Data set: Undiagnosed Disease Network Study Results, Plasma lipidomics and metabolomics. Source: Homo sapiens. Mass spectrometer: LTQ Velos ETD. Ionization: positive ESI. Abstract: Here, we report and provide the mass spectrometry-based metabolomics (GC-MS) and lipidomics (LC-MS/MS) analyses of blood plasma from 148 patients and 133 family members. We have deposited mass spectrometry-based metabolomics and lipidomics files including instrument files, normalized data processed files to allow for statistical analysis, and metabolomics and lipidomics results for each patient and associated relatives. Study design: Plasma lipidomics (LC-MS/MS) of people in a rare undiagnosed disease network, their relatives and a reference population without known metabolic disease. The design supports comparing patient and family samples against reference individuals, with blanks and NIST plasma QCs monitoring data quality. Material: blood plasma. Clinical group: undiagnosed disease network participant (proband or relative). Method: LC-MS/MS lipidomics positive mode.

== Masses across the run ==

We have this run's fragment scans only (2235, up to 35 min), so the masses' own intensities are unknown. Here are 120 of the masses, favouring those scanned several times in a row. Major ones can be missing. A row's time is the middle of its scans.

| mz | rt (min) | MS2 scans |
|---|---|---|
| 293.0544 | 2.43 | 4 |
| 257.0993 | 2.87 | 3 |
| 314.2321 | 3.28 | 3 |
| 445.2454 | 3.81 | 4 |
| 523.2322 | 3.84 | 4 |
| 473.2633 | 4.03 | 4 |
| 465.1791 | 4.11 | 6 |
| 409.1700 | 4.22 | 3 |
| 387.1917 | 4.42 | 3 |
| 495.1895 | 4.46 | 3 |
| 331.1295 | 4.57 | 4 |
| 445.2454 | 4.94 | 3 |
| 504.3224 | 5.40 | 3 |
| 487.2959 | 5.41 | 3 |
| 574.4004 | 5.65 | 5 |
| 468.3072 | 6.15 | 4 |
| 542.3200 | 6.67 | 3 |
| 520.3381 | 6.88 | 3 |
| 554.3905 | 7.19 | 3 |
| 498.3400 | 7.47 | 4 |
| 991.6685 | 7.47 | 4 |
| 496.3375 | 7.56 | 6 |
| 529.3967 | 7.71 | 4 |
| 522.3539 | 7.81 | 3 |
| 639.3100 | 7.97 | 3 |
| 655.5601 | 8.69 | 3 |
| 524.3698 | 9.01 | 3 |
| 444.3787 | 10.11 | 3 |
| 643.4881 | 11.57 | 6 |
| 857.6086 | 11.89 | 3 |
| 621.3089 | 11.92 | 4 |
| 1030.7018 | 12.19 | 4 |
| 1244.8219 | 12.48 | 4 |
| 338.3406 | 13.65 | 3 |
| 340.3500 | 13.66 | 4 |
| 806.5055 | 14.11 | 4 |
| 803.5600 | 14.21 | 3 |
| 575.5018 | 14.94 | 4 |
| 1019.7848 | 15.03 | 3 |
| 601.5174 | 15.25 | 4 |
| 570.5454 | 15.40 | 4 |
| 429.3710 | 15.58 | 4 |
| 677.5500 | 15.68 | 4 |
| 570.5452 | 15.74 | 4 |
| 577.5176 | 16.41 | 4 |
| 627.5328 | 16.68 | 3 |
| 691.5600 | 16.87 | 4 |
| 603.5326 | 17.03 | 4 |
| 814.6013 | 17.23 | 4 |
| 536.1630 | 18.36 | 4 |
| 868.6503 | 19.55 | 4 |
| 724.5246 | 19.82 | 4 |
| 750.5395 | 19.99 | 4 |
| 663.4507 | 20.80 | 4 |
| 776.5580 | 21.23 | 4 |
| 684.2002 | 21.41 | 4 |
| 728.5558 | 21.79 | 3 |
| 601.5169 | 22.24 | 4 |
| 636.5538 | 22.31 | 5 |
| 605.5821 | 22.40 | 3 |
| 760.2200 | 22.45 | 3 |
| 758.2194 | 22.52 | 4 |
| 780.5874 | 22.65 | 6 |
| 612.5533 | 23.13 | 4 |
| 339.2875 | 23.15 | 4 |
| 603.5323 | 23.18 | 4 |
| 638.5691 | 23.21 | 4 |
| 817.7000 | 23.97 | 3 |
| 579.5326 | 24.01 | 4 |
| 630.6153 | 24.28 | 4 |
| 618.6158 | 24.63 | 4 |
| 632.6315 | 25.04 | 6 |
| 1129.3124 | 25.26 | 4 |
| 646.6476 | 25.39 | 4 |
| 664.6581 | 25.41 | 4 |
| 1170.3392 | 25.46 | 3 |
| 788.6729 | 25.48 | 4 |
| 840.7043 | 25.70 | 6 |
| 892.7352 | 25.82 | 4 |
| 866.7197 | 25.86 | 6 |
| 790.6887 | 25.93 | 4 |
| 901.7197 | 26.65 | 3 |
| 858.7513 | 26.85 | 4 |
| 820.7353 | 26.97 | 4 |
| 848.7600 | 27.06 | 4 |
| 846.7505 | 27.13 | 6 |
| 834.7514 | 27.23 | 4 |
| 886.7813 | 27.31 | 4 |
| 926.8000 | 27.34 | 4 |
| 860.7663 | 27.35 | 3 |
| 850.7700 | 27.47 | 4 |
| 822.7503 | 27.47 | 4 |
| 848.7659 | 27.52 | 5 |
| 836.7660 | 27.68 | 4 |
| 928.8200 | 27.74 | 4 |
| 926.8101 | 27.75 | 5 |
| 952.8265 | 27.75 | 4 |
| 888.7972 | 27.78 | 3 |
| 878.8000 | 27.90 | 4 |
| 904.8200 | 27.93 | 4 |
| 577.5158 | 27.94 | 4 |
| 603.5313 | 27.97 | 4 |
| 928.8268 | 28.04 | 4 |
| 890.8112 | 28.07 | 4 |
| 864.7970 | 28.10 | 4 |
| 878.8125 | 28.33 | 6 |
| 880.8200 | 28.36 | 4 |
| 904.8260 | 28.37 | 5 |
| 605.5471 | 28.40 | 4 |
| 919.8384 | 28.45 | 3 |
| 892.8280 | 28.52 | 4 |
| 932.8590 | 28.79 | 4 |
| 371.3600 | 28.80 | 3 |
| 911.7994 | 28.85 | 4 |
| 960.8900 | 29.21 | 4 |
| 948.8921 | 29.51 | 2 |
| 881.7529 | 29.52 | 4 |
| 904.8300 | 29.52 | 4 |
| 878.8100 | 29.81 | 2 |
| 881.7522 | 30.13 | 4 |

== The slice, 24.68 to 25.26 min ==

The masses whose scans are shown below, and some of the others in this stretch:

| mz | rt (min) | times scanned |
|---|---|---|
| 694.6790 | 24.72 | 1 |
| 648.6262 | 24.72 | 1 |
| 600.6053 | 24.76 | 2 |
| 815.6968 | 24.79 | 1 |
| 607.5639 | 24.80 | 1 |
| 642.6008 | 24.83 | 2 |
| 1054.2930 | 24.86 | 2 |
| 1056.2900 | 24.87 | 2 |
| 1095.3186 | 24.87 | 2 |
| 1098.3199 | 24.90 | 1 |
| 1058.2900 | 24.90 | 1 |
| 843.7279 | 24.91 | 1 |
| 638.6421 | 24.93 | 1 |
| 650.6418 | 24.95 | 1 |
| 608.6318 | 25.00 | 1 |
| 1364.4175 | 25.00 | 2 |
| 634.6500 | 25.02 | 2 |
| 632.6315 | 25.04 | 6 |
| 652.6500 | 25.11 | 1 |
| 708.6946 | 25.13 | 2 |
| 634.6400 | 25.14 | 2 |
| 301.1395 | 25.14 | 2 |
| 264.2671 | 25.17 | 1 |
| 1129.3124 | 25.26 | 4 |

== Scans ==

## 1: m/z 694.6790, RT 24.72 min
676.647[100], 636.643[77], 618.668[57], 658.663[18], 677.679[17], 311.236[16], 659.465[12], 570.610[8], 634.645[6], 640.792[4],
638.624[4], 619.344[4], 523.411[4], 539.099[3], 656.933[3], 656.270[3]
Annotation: Tentative formulas, best first: C43H88N3O3+, score 0.49. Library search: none.

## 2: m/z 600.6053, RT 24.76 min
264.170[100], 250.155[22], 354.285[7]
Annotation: Tentative composition C41H78NO+. A better scan would help confirm this. Some main peaks are unassigned, so the spectrum may be mixed.

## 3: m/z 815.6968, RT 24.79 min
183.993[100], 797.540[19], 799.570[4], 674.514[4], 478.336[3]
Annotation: Tentative composition C47H96N2O6P+.

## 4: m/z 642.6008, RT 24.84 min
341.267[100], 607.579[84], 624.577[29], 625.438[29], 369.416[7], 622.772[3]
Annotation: Tentative composition C39H80NO5+.

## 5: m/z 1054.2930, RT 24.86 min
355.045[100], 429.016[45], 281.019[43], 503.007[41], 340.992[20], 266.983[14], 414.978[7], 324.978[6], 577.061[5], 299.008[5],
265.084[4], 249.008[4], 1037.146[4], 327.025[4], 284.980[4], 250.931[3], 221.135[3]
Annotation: Reads as siloxane background ion. A better scan would help confirm this. Estimated probability 0.93.

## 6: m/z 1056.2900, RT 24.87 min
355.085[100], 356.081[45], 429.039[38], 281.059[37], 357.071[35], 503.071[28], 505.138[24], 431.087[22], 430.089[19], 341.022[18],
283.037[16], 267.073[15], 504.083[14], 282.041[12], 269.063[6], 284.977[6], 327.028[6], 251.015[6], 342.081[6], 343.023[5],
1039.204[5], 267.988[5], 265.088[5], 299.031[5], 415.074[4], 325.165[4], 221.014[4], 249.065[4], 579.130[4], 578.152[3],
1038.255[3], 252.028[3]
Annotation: Reads as siloxane background ion. A better scan would help confirm this. Estimated probability 0.93.

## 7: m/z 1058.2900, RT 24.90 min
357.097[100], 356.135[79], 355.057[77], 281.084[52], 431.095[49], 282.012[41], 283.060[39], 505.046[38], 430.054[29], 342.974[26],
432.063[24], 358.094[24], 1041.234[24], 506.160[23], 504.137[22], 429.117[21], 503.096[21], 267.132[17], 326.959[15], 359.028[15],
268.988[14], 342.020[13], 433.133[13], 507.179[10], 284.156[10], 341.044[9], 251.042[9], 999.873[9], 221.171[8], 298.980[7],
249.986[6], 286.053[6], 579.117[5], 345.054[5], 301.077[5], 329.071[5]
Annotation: Reads as siloxane background ion. A better scan would help confirm this. Estimated probability 0.93.

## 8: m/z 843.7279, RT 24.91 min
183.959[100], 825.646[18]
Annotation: Tentative composition C49H100N2O6P+. A better scan would help confirm this. Some main peaks are unassigned, so the spectrum may be mixed.

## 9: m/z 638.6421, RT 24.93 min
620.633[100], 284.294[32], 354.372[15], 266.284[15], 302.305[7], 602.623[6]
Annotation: Probably Cer 41:0;O2, C41H83NO3, as [M+H]+. Estimated probability 0.82.
Fragment ions:
266.284 = C18H36N+
284.294 = C18H38NO+
302.305 = C18H40NO2+
354.372 = C23H48NO+
602.623 = C41H80NO+ (2 H2O lost)
620.633 = C41H82NO2+ (H2O lost)

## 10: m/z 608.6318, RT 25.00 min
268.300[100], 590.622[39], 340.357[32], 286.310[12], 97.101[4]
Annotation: Likely formula C40H81NO2 ([M+H]+, ion C40H82NO2+). Estimated probability 0.99. Class: Fatty Acyls.
Fragment ions:
268.300 = C18H38N+
286.310 = C18H40NO+
340.357 = C22H46NO+
590.622 = C40H80NO+ (H2O lost)

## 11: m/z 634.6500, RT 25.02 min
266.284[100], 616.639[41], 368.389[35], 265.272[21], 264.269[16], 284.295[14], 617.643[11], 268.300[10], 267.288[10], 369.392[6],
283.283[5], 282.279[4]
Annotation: The ion is C42H84NO2+. Estimated probability 1.00.
Fragment ions:
264.269 = C18H34N+
266.284 = C18H36N+
268.300 = C18H38N+
284.295 = C18H38NO+
368.389 = C24H50NO+
616.639 = C42H82NO+ (H2O lost)

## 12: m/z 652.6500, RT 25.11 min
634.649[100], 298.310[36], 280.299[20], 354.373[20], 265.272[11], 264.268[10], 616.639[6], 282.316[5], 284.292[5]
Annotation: Tentative composition C42H84NO3+. The selected precursor is its M+2 isotope peak.

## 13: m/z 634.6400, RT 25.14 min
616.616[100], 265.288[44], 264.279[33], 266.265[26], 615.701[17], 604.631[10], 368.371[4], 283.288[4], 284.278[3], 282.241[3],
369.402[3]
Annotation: Tentatively the lipid Cer 42:1;O2 (C42H83NO3, [M+H-H2O]+). The selected precursor is its M+2 isotope peak. Estimated probability 0.63.

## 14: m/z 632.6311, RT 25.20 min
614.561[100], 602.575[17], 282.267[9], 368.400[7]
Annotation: Tentative composition C42H82NO2+. A better scan would help confirm this. Some main peaks are unassigned, so the spectrum may be mixed.

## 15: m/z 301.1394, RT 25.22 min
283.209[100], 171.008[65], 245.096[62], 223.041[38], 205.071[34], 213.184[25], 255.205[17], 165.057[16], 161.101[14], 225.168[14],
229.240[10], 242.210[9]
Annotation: The ion is C16H22NaO4+. Another ion of the same compound would help confirm this.

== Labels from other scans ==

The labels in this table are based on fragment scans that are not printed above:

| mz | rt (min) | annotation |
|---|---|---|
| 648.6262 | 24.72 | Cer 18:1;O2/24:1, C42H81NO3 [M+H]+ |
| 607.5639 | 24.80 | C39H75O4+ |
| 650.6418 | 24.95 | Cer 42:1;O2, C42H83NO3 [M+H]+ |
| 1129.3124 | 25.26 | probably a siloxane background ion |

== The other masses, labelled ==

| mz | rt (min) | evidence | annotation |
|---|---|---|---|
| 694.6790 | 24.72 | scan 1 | unassigned |
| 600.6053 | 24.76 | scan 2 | tentatively C41H78NO+ (the spectrum may be mixed) |
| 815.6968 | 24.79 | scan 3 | tentatively C47H96N2O6P+ |
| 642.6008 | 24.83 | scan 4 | tentatively C39H80NO5+ |
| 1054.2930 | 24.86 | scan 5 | probably a siloxane background ion |
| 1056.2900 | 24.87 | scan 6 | probably a siloxane background ion |
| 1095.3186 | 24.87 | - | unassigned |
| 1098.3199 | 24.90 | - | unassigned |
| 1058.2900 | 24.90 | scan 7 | probably a siloxane background ion |
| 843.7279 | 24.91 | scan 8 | tentatively C49H100N2O6P+ (the spectrum may be mixed) |
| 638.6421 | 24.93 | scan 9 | likely Cer 41:0;O2, C41H83NO3 [M+H]+ |
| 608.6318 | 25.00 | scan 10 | probably C40H81NO2 [M+H]+ |
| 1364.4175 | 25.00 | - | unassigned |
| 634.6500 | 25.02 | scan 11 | C42H84NO2+ |
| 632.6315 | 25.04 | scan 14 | tentatively C42H82NO2+ (the spectrum may be mixed) |
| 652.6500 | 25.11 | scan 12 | perhaps an isotope peak of C42H84NO3+ |
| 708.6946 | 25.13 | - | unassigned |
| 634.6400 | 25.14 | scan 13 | perhaps an isotope peak of C42H82NO2+ |
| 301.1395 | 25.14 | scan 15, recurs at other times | probably C16H22NaO4+ (perhaps background, or a peak's tail) |
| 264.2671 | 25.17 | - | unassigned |